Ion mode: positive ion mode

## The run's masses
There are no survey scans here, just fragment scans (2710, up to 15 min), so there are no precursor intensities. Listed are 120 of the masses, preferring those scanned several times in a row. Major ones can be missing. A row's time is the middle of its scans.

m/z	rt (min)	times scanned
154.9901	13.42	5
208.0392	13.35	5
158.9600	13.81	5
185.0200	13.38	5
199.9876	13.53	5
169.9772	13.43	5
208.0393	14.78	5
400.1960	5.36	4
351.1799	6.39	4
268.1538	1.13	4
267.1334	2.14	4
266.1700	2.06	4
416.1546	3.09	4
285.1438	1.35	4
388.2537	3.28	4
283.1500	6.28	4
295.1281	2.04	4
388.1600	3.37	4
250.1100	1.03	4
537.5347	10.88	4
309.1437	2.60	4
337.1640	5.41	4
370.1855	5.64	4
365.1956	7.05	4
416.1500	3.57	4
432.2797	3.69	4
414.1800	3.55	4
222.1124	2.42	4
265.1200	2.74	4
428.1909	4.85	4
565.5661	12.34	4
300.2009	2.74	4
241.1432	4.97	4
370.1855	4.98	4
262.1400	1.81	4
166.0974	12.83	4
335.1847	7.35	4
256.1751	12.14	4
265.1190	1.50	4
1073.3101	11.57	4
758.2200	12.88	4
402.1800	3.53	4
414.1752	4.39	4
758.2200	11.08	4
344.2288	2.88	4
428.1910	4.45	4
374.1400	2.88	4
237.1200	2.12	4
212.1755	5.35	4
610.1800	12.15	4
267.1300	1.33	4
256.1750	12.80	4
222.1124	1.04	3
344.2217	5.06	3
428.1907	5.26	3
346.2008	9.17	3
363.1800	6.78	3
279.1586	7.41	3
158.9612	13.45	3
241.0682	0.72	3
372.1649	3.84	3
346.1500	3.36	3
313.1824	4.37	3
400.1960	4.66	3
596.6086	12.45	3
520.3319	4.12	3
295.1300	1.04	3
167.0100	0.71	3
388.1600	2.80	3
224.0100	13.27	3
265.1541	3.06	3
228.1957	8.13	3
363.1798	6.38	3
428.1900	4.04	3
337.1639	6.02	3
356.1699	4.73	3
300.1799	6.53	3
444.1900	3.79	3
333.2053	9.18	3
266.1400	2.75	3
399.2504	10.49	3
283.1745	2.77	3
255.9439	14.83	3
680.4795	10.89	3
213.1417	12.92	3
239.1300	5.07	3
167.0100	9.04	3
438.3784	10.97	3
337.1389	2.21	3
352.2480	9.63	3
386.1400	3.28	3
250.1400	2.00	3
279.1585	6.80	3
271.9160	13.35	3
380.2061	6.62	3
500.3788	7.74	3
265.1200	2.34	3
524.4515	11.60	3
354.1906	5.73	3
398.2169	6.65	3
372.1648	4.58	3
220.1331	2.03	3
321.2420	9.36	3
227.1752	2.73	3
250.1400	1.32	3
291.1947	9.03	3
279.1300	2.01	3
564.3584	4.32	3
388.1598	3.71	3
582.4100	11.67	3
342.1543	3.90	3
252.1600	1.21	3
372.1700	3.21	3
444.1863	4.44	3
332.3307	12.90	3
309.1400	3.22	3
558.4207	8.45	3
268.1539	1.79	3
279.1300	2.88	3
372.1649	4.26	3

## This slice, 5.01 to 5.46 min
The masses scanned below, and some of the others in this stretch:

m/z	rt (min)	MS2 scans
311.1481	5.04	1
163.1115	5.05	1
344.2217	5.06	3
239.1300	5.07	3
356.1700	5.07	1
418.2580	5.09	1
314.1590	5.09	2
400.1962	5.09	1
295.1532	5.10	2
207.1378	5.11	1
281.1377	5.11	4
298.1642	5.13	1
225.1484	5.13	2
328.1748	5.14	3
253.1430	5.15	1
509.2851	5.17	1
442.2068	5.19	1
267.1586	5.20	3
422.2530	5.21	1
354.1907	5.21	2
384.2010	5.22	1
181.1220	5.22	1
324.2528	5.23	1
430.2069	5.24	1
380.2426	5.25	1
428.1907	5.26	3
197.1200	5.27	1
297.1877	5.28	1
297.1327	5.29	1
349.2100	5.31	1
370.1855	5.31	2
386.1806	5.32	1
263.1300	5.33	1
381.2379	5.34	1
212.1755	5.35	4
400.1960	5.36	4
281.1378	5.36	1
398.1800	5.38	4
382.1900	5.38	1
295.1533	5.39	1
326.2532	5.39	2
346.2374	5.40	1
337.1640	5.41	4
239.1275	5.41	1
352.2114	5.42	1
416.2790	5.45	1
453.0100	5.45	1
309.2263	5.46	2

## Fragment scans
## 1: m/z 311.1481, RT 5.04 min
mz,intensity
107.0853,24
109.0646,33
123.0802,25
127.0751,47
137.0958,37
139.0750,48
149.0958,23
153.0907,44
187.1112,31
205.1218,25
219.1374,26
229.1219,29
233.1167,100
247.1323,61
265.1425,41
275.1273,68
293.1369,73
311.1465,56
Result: Ion formula C16H23O6+; adduct and structure open.
Peaks: 107.0853 C8H11+; 109.0646 C7H9O+; 123.0802 C8H11O+; 127.0751 C7H11O2+; 137.0958 C9H13O+; 139.0750 C8H11O2+; 149.0958 C10H13O+; 153.0907 C9H13O2+; 187.1112 C13H15O+; 205.1218 C13H17O2+; 219.1374 C14H19O2+ (loss of C2H4O4); 229.1219 C15H17O2+; 233.1167 C14H17O3+ (loss of C2H6O3); 247.1323 C15H19O3+ (loss of CH2O2 + H2O); 265.1425 C15H21O4+ (loss of CH2O2); 275.1273 C16H19O4+ (loss of 2 H2O); 293.1369 C16H21O5+ (loss of H2O); 311.1465 C16H23O6+ precursor

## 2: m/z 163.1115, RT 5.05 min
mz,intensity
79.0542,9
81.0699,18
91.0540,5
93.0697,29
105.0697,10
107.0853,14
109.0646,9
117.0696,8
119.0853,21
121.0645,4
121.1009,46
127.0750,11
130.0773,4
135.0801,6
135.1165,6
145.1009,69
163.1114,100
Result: Ion formula C11H15O+; adduct and structure open.
Peaks: 79.0542 C6H7+ (loss of C5H8O); 81.0699 C6H9+ (loss of C5H6O); 91.0540 C7H7+ (loss of C4H8O); 93.0697 C7H9+ (loss of C4H6O); 105.0697 C8H9+ (loss of C3H6O); 107.0853 C8H11+ (loss of C3H4O); 109.0646 C7H9O+ (loss of C4H6); 117.0696 C9H9+ (loss of C2H6O); 119.0853 C9H11+ (loss of C2H4O); 121.0645 C8H9O+ (loss of C3H6); 135.0801 C9H11O+ (loss of C2H4); 135.1165 C10H15+ (loss of CO); 163.1114 C11H15O+ precursor

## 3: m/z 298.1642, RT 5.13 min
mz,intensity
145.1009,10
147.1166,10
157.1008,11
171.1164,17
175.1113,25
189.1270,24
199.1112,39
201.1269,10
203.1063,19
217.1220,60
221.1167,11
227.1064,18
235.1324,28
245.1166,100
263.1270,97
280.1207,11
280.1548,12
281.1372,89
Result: Likely formula C15H20O5 ([M+NH4]+, ion C15H24NO5+).
Peaks: 147.1166 C11H15+; 157.1008 C12H13+; 171.1164 C13H15+; 175.1113 C12H15O+; 189.1270 C13H17O+; 199.1112 C14H15O+; 201.1269 C14H17O+; 203.1063 C13H15O2+; 217.1220 C14H17O2+; 221.1167 C13H17O3+ (loss of C2H7NO2); 227.1064 C15H15O2+; 235.1324 C14H19O3+ (loss of CH5NO2); 245.1166 C15H17O3+ (loss of 2 H2O + NH3); 263.1270 C15H19O4+ (loss of H2O + NH3); 280.1548 C15H22NO4+ (loss of H2O); 281.1372 C15H21O5+ (loss of NH3)

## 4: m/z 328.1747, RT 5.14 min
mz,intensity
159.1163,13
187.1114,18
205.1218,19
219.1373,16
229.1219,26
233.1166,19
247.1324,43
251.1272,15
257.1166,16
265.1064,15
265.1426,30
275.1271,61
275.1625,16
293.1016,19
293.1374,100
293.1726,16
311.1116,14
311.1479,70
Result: Likely formula C16H22O6 ([M+NH4]+, ion C16H26NO6+).
Peaks: 187.1114 C13H15O+; 205.1218 C13H17O2+; 219.1373 C14H19O2+; 229.1219 C15H17O2+; 233.1166 C14H17O3+; 247.1324 C15H19O3+; 251.1272 C14H19O4+ (loss of C2H7NO2); 257.1166 C16H17O3+; 265.1064 C14H17O5+; 265.1426 C15H21O4+ (loss of CH5NO2); 275.1271 C16H19O4+ (loss of 2 H2O + NH3); 293.1374 C16H21O5+ (loss of H2O + NH3); 311.1479 C16H23O6+ (loss of NH3)

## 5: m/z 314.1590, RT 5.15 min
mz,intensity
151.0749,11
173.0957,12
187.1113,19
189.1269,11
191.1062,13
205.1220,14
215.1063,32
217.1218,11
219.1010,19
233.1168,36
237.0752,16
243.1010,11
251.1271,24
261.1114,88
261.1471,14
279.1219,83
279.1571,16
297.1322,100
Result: Likely formula C15H20O6 ([M+NH4]+, ion C15H24NO6+).
Peaks: 151.0749 C9H11O2+; 173.0957 C12H13O+; 187.1113 C13H15O+; 189.1269 C13H17O+; 191.1062 C12H15O2+; 205.1220 C13H17O2+; 215.1063 C14H15O2+; 217.1218 C14H17O2+; 219.1010 C13H15O3+; 233.1168 C14H17O3+; 237.0752 C12H13O5+; 243.1010 C15H15O3+; 251.1271 C14H19O4+ (loss of CH5NO2); 261.1114 C15H17O4+ (loss of 2 H2O + NH3); 279.1219 C15H19O5+ (loss of H2O + NH3); 297.1322 C15H21O6+ (loss of NH3)

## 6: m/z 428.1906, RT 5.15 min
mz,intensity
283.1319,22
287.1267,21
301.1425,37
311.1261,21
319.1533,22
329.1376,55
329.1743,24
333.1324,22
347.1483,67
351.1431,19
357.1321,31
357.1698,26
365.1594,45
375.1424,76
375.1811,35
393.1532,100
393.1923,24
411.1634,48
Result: Likely formula C20H26O9 ([M+NH4]+, ion C20H30NO9+).
Peaks: 283.1319 C18H19O3+; 287.1267 C17H19O4+; 301.1425 C18H21O4+; 319.1533 C18H23O5+; 329.1376 C19H21O5+; 333.1324 C18H21O6+; 347.1483 C19H23O6+; 351.1431 C18H23O7+ (loss of C2H7NO2); 357.1321 C20H21O6+; 365.1594 C19H25O7+ (loss of CH5NO2); 375.1424 C20H23O7+ (loss of 2 H2O + NH3); 393.1532 C20H25O8+ (loss of H2O + NH3); 411.1634 C20H27O9+ (loss of NH3)

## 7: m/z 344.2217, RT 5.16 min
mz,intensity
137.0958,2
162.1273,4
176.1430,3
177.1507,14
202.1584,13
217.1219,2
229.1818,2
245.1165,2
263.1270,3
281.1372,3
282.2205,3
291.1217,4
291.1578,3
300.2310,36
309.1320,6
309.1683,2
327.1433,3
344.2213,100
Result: Ion formula C21H30NO3+; adduct and structure open.
Peaks: 137.0958 C9H13O+; 162.1273 C11H16N+; 176.1430 C12H18N+; 177.1507 C12H19N+•; 202.1584 C14H20N+; 217.1219 C14H17O2+; 245.1165 C15H17O3+ (loss of C6H13N); 282.2205 C20H28N+ (loss of CH2O3); 300.2310 C20H30NO+ (loss of CO2); 344.2213 C21H30NO3+ precursor

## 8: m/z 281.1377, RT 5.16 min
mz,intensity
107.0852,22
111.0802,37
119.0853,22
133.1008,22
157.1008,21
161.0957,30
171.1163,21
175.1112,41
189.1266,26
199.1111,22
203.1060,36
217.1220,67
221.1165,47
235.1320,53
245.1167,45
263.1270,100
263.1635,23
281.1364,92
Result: Ion formula C15H21O5+; adduct and structure open.
Peaks: 107.0852 C8H11+; 111.0802 C7H11O+; 119.0853 C9H11+; 157.1008 C12H13+; 161.0957 C11H13O+; 171.1163 C13H15+; 175.1112 C12H15O+; 189.1266 C13H17O+ (loss of C2H4O4); 199.1111 C14H15O+; 203.1060 C13H15O2+ (loss of C2H6O3); 217.1220 C14H17O2+ (loss of CH2O2 + H2O); 221.1165 C13H17O3+ (loss of C2H4O2); 235.1320 C14H19O3+ (loss of CH2O2); 245.1167 C15H17O3+ (loss of 2 H2O); 263.1270 C15H19O4+ (loss of H2O); 281.1364 C15H21O5+ precursor

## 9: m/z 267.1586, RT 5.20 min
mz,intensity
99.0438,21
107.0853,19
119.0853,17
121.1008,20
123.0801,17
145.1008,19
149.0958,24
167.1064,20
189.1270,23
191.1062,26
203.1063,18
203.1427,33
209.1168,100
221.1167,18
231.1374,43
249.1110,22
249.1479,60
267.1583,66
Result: Ion formula C15H23O4+; adduct and structure open.
Peaks: 99.0438 C5H7O2+; 107.0853 C8H11+; 119.0853 C9H11+; 123.0801 C8H11O+; 149.0958 C10H13O+; 167.1064 C10H15O2+; 189.1270 C13H17O+ (loss of C2H6O3); 191.1062 C12H15O2+ (loss of C3H8O2); 203.1063 C13H15O2+; 203.1427 C14H19O+ (loss of CH2O2 + H2O); 209.1168 C12H17O3+ (loss of C3H6O); 221.1167 C13H17O3+ (loss of C2H6O); 231.1374 C15H19O2+ (loss of 2 H2O); 249.1479 C15H21O3+ (loss of H2O); 267.1583 C15H23O4+ precursor

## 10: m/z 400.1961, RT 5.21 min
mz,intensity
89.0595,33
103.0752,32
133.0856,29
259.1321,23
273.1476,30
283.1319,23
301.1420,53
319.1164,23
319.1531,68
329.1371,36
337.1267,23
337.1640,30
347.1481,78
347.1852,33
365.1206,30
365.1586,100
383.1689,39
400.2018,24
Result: Likely formula C19H26O8 ([M+NH4]+, ion C19H30NO8+).
Peaks: 89.0595 C4H9O2+; 103.0752 C5H11O2+; 259.1321 C16H19O3+; 273.1476 C17H21O3+; 283.1319 C18H19O3+; 301.1420 C18H21O4+; 319.1164 C17H19O6+; 319.1531 C18H23O5+; 329.1371 C19H21O5+; 337.1267 C17H21O7+; 337.1640 C18H25O6+ (loss of CH5NO2); 347.1481 C19H23O6+ (loss of 2 H2O + NH3); 365.1586 C19H25O7+ (loss of H2O + NH3); 383.1689 C19H27O8+ (loss of NH3)

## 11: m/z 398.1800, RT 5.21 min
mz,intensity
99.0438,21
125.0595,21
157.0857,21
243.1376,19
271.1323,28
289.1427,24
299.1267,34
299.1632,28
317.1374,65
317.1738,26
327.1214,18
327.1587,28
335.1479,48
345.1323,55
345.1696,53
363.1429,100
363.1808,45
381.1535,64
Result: Likely formula C19H24O8 ([M+NH4]+, ion C19H28NO8+).
Peaks: 99.0438 C5H7O2+; 125.0595 C7H9O2+; 157.0857 C8H13O3+; 243.1376 C16H19O2+; 271.1323 C17H19O3+; 289.1427 C17H21O4+; 299.1267 C18H19O4+; 317.1374 C18H21O5+; 327.1214 C19H19O5+; 335.1479 C18H23O6+ (loss of CH5NO2); 345.1323 C19H21O6+ (loss of 2 H2O + NH3); 363.1429 C19H23O7+ (loss of H2O + NH3); 381.1535 C19H25O8+ (loss of NH3)

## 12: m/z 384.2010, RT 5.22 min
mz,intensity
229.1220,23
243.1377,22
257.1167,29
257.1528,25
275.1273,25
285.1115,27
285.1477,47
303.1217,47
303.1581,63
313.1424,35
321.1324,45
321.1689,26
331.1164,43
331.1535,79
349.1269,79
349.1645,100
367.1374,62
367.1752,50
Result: Likely formula C19H26O7 ([M+NH4]+, ion C19H30NO7+).
Peaks: 243.1377 C16H19O2+; 257.1167 C16H17O3+; 257.1528 C17H21O2+; 275.1273 C16H19O4+; 285.1115 C17H17O4+; 285.1477 C18H21O3+; 303.1217 C17H19O5+; 303.1581 C18H23O4+; 313.1424 C19H21O4+; 321.1324 C17H21O6+; 321.1689 C18H25O5+ (loss of CH5NO2); 331.1535 C19H23O5+ (loss of 2 H2O + NH3); 349.1645 C19H25O6+ (loss of H2O + NH3); 367.1752 C19H27O7+ (loss of NH3)

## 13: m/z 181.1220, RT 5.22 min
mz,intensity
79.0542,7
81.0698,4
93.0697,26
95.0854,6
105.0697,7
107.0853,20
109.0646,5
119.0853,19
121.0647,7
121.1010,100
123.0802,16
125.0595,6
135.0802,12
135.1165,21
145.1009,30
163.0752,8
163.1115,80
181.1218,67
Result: Ion formula C11H17O2+; adduct and structure open.
Peaks: 79.0542 C6H7+; 81.0698 C6H9+; 93.0697 C7H9+ (loss of C4H8O2); 95.0854 C7H11+ (loss of C4H6O2); 105.0697 C8H9+ (loss of C3H8O2); 107.0853 C8H11+ (loss of C3H6O2); 109.0646 C7H9O+ (loss of C4H8O); 119.0853 C9H11+ (loss of C2H6O2); 121.0647 C8H9O+ (loss of C3H8O); 123.0802 C8H11O+ (loss of C3H6O); 125.0595 C7H9O2+ (loss of C4H8); 135.0802 C9H11O+ (loss of C2H6O); 135.1165 C10H15+ (loss of CH2O2); 163.1115 C11H15O+ (loss of H2O); 181.1218 C11H17O2+ precursor

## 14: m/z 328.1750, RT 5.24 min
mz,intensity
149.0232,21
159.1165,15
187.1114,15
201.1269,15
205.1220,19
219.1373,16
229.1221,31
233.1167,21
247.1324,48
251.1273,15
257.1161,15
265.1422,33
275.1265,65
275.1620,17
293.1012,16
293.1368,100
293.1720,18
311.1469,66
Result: Likely formula C16H22O6 ([M+NH4]+, ion C16H26NO6+).
Peaks: 149.0232 C8H5O3+; 187.1114 C13H15O+; 201.1269 C14H17O+; 205.1220 C13H17O2+; 219.1373 C14H19O2+; 229.1221 C15H17O2+; 233.1167 C14H17O3+; 247.1324 C15H19O3+; 251.1273 C14H19O4+ (loss of C2H7NO2); 257.1161 C16H17O3+; 265.1422 C15H21O4+ (loss of CH5NO2); 275.1265 C16H19O4+ (loss of 2 H2O + NH3); 293.1368 C16H21O5+ (loss of H2O + NH3)

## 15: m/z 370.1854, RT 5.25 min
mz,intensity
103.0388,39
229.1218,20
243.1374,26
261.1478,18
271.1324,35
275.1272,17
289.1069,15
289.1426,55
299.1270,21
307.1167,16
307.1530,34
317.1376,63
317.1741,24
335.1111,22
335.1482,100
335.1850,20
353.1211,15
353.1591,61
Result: Likely formula C18H24O7 ([M+NH4]+, ion C18H28NO7+).
Peaks: 103.0388 C4H7O3+; 229.1218 C15H17O2+; 243.1374 C16H19O2+; 261.1478 C16H21O3+; 271.1324 C17H19O3+; 275.1272 C16H19O4+; 289.1069 C16H17O5+; 289.1426 C17H21O4+; 299.1270 C18H19O4+; 307.1167 C16H19O6+; 307.1530 C17H23O5+ (loss of CH5NO2); 317.1376 C18H21O5+ (loss of 2 H2O + NH3); 335.1482 C18H23O6+ (loss of H2O + NH3); 353.1591 C18H25O7+ (loss of NH3)

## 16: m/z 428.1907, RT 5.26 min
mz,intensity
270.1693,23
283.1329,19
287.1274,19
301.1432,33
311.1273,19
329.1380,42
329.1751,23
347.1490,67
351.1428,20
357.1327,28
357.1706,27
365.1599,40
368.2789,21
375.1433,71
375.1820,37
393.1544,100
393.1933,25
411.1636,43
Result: Ion formula C20H30NO9+; adduct and structure open.
Peaks: 270.1693 C14H24NO4+; 283.1329 C18H19O3+; 287.1274 C17H19O4+; 301.1432 C18H21O4+; 311.1273 C19H19O4+; 329.1380 C19H21O5+; 347.1490 C19H23O6+; 351.1428 C18H23O7+ (loss of C2H7NO2); 357.1327 C20H21O6+; 365.1599 C19H25O7+ (loss of CH5NO2); 375.1433 C20H23O7+ (loss of 2 H2O + NH3); 393.1544 C20H25O8+ (loss of H2O + NH3); 411.1636 C20H27O9+ (loss of NH3)

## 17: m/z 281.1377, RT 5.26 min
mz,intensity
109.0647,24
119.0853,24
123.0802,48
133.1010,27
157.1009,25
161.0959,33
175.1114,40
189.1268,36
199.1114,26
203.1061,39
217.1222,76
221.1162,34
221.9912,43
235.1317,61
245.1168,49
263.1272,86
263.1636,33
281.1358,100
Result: C15H20O5, [M+H]+: CC1C(=O)OC2C1CCC1(C)C(=O)C(=O)C(O)C(C)C21 or an isomer (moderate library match). Alternative with the same formula: Artemisitene (C=C1C(=O)OC2OC3(C)CCC4C(C)CCC1C24OO3).
Peaks: 109.0647 C7H9O+; 119.0853 C9H11+; 123.0802 C8H11O+; 157.1009 C12H13+; 161.0959 C11H13O+; 175.1114 C12H15O+; 189.1268 C13H17O+ (loss of C2H4O4); 199.1114 C14H15O+; 217.1222 C14H17O2+ (loss of CH2O2 + H2O); 235.1317 C14H19O3+ (loss of CH2O2); 245.1168 C15H17O3+ (loss of 2 H2O); 263.1272 C15H19O4+ (loss of H2O); 281.1358 C15H21O5+ precursor

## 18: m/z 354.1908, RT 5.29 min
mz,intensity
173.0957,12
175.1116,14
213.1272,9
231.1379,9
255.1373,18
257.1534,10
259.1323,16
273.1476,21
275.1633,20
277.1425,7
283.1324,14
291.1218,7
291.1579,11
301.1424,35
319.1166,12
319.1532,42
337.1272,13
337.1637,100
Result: Likely formula C18H24O6 ([M+NH4]+, ion C18H28NO6+).
Peaks: 173.0957 C12H13O+; 175.1116 C12H15O+; 213.1272 C15H17O+; 231.1379 C15H19O2+; 255.1373 C17H19O2+; 257.1534 C17H21O2+; 259.1323 C16H19O3+; 273.1476 C17H21O3+; 275.1633 C17H23O3+ (loss of CH5NO3); 277.1425 C16H21O4+ (loss of C2H7NO2); 283.1324 C18H19O3+; 291.1218 C16H19O5+; 291.1579 C17H23O4+ (loss of CH5NO2); 301.1424 C18H21O4+ (loss of 2 H2O + NH3); 319.1532 C18H23O5+ (loss of H2O + NH3); 337.1637 C18H25O6+ (loss of NH3)

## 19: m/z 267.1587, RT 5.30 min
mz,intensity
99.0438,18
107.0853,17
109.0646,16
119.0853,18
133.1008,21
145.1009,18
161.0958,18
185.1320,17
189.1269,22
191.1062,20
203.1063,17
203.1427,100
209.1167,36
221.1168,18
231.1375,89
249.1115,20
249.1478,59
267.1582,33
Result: Ion formula C15H23O4+; adduct and structure open.
Peaks: 99.0438 C5H7O2+; 107.0853 C8H11+; 109.0646 C7H9O+; 119.0853 C9H11+; 161.0958 C11H13O+; 185.1320 C14H17+; 189.1269 C13H17O+ (loss of C2H6O3); 191.1062 C12H15O2+ (loss of C3H8O2); 203.1063 C13H15O2+; 203.1427 C14H19O+ (loss of CH2O2 + H2O); 209.1167 C12H17O3+ (loss of C3H6O); 221.1168 C13H17O3+ (loss of C2H6O); 231.1375 C15H19O2+ (loss of 2 H2O); 249.1478 C15H21O3+ (loss of H2O); 267.1582 C15H23O4+ precursor
Structure candidates, most likely first: Dihydroartemisinin, CC1CCC2C(C)C(O)OC3OC4(C)CCC1C32OO4 as [M+H-H2O]+ (5%); CC1=COC2OC3(C)CCC4C(C)CCC1C24OO3 as [M+H]+ (5%); something else (90%)

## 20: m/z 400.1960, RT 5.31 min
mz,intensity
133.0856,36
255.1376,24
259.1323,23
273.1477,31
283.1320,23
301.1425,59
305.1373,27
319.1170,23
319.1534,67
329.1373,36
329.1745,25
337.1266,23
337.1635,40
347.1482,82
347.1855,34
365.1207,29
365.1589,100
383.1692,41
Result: Likely formula C19H26O8 ([M+NH4]+, ion C19H30NO8+).
Peaks: 255.1376 C17H19O2+; 259.1323 C16H19O3+; 273.1477 C17H21O3+; 283.1320 C18H19O3+; 301.1425 C18H21O4+; 305.1373 C17H21O5+; 319.1170 C17H19O6+; 319.1534 C18H23O5+; 329.1373 C19H21O5+; 337.1266 C17H21O7+; 337.1635 C18H25O6+ (loss of CH5NO2); 347.1482 C19H23O6+ (loss of 2 H2O + NH3); 365.1589 C19H25O7+ (loss of H2O + NH3); 383.1692 C19H27O8+ (loss of NH3)

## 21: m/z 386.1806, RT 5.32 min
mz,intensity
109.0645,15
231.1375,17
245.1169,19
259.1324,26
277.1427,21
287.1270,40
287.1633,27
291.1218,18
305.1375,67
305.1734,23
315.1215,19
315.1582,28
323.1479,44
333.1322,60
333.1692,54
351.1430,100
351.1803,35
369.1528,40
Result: Likely formula C18H24O8 ([M+NH4]+, ion C18H28NO8+).
Peaks: 109.0645 C7H9O+; 231.1375 C15H19O2+; 245.1169 C15H17O3+; 259.1324 C16H19O3+; 277.1427 C16H21O4+; 287.1270 C17H19O4+; 291.1218 C16H19O5+; 305.1375 C17H21O5+; 315.1215 C18H19O5+; 323.1479 C17H23O6+ (loss of CH5NO2); 333.1322 C18H21O6+ (loss of 2 H2O + NH3); 351.1430 C18H23O7+ (loss of H2O + NH3); 369.1528 C18H25O8+ (loss of NH3)

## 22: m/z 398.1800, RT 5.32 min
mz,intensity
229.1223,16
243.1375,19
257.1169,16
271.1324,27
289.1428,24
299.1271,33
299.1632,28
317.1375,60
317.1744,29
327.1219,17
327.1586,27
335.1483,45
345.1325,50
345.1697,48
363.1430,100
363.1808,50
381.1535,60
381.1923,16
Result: Likely formula C19H24O8 ([M+NH4]+, ion C19H28NO8+).
Peaks: 229.1223 C15H17O2+; 243.1375 C16H19O2+; 257.1169 C16H17O3+; 271.1324 C17H19O3+; 289.1428 C17H21O4+; 299.1271 C18H19O4+; 317.1375 C18H21O5+; 327.1219 C19H19O5+; 335.1483 C18H23O6+ (loss of CH5NO2); 345.1325 C19H21O6+ (loss of 2 H2O + NH3); 363.1430 C19H23O7+ (loss of H2O + NH3); 381.1535 C19H25O8+ (loss of NH3)

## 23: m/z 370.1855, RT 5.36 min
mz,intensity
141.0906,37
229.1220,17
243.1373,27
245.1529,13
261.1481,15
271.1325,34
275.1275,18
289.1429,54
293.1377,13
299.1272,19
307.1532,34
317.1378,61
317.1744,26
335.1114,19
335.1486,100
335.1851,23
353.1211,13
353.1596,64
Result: Likely formula C18H24O7 ([M+NH4]+, ion C18H28NO7+).
Peaks: 141.0906 C8H13O2+; 229.1220 C15H17O2+; 243.1373 C16H19O2+; 245.1529 C16H21O2+; 261.1481 C16H21O3+; 271.1325 C17H19O3+; 275.1275 C16H19O4+; 289.1429 C17H21O4+; 293.1377 C16H21O5+ (loss of C2H7NO2); 299.1272 C18H19O4+; 307.1532 C17H23O5+ (loss of CH5NO2); 317.1378 C18H21O5+ (loss of 2 H2O + NH3); 335.1486 C18H23O6+ (loss of H2O + NH3); 353.1596 C18H25O7+ (loss of NH3)

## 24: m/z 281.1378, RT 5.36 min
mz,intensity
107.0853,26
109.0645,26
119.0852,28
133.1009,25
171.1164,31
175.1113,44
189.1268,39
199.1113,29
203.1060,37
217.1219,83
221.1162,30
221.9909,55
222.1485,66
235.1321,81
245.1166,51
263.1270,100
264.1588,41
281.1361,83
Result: [M+H]+ of C15H20O5; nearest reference C12CCC3(C)C(=O)C(=O)C(O)C(C)C3C1OC(=O)C2C, or a close isomer. The isomer Artemisitene (C=C1C(=O)OC2OC3(C)CCC4C(C)CCC1C24OO3) fits about as well.
Peaks: 107.0853 C8H11+; 109.0645 C7H9O+; 119.0852 C9H11+; 171.1164 C13H15+; 175.1113 C12H15O+; 189.1268 C13H17O+ (loss of C2H4O4); 199.1113 C14H15O+; 217.1219 C14H17O2+ (loss of CH2O2 + H2O); 235.1321 C14H19O3+ (loss of CH2O2); 245.1166 C15H17O3+ (loss of 2 H2O); 263.1270 C15H19O4+ (loss of H2O); 281.1361 C15H21O5+ precursor

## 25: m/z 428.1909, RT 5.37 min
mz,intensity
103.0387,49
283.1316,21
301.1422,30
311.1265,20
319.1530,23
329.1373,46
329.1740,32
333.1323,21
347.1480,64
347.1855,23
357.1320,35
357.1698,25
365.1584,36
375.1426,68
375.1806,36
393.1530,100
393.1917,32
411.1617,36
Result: Likely formula C20H26O9 ([M+NH4]+, ion C20H30NO9+).
Peaks: 103.0387 C4H7O3+; 283.1316 C18H19O3+; 301.1422 C18H21O4+; 311.1265 C19H19O4+; 319.1530 C18H23O5+; 329.1373 C19H21O5+; 333.1323 C18H21O6+; 347.1480 C19H23O6+; 357.1320 C20H21O6+; 365.1584 C19H25O7+ (loss of CH5NO2); 375.1426 C20H23O7+ (loss of 2 H2O + NH3); 393.1530 C20H25O8+ (loss of H2O + NH3)

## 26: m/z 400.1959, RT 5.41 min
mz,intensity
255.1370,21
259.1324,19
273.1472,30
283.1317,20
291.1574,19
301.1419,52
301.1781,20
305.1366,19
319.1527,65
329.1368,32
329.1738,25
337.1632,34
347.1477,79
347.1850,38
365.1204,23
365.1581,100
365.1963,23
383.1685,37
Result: Likely formula C19H26O8 ([M+NH4]+, ion C19H30NO8+).
Peaks: 255.1370 C17H19O2+; 259.1324 C16H19O3+; 273.1472 C17H21O3+; 283.1317 C18H19O3+; 301.1419 C18H21O4+; 319.1527 C18H23O5+; 329.1368 C19H21O5+; 337.1632 C18H25O6+ (loss of CH5NO2); 347.1477 C19H23O6+ (loss of 2 H2O + NH3); 365.1581 C19H25O7+ (loss of H2O + NH3); 383.1685 C19H27O8+ (loss of NH3)

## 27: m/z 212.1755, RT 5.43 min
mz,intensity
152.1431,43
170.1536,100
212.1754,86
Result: Likely formula C11H21N3O ([M+H]+, ion C11H22N3O+).
Peaks: 152.1431 C10H18N+ (loss of CH4N2O); 170.1536 C10H20NO+ (loss of CH2N2); 212.1754 C11H22N3O+ precursor

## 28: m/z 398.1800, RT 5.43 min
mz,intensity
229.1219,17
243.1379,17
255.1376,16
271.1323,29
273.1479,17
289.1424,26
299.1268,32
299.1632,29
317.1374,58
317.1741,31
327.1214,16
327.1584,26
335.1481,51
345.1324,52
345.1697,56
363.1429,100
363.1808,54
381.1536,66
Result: Likely formula C19H24O8 ([M+NH4]+, ion C19H28NO8+).
Peaks: 229.1219 C15H17O2+; 243.1379 C16H19O2+; 255.1376 C17H19O2+; 271.1323 C17H19O3+; 273.1479 C17H21O3+; 289.1424 C17H21O4+; 299.1268 C18H19O4+; 317.1374 C18H21O5+; 327.1214 C19H19O5+; 335.1481 C18H23O6+ (loss of CH5NO2); 345.1324 C19H21O6+ (loss of 2 H2O + NH3); 363.1429 C19H23O7+ (loss of H2O + NH3); 381.1536 C19H25O8+ (loss of NH3)

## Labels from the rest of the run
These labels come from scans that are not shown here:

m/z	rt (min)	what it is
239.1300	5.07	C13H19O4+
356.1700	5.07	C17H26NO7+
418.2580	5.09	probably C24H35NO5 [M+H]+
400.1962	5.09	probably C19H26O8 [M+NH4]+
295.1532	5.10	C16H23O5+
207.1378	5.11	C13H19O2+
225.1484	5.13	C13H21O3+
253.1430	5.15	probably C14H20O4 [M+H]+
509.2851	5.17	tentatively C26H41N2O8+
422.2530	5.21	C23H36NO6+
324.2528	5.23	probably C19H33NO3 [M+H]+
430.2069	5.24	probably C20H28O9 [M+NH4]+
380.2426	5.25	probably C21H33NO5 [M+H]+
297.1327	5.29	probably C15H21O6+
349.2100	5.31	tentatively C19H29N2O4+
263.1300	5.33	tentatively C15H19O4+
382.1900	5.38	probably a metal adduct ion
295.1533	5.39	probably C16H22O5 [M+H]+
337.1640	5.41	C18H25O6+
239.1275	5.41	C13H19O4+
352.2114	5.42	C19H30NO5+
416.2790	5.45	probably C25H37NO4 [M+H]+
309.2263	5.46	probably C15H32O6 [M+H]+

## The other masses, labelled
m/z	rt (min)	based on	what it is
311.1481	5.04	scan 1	C16H23O6+
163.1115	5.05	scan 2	C11H15O+
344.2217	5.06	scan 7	C21H30NO3+
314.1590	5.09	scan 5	probably C15H20O6 [M+NH4]+
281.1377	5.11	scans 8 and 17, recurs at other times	tentatively CC1C(=O)OC2C1CCC1(C)C(=O)C(=O)C(O)C(C)C21 or an isomer, C15H20O5 [M+H]+ (perhaps background, or a peak's tail)
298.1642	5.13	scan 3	probably C15H20O5 [M+NH4]+
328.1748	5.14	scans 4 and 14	probably C16H22O6 [M+NH4]+
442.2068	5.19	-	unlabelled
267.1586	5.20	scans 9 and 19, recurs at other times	C15H23O4+ (perhaps background, or a peak's tail)
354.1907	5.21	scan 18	probably C18H24O6 [M+NH4]+
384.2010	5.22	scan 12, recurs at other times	probably C19H26O7 [M+NH4]+ (perhaps background, or a peak's tail)
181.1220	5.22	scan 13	C11H17O2+
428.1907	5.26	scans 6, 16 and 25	probably C20H26O9 [M+NH4]+
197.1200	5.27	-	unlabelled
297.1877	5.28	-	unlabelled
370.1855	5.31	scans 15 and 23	probably C18H24O7 [M+NH4]+
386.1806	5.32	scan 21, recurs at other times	probably C18H24O8 [M+NH4]+ (perhaps background, or a peak's tail)
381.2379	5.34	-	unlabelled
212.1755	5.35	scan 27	probably C11H21N3O [M+H]+
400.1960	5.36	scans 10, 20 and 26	probably C19H26O8 [M+NH4]+
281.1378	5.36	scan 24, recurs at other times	tentatively CC1C(=O)OC2C1CCC1(C)C(=O)C(=O)C(O)C(C)C21 or an isomer, C15H20O5 [M+H]+ (perhaps background, or a peak's tail)
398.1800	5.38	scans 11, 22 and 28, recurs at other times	probably C19H24O8 [M+NH4]+ (perhaps background, or a peak's tail)
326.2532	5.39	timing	probably [M+NH4]+ of the molecule that gives 309.2263 (C15H32O6)
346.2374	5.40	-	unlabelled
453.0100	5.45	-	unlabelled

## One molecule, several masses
- At 5.46 min, 2 masses probably come from one molecule, C15H32O6: 309.2263 [M+H]+ and 326.2532 [M+NH4]+.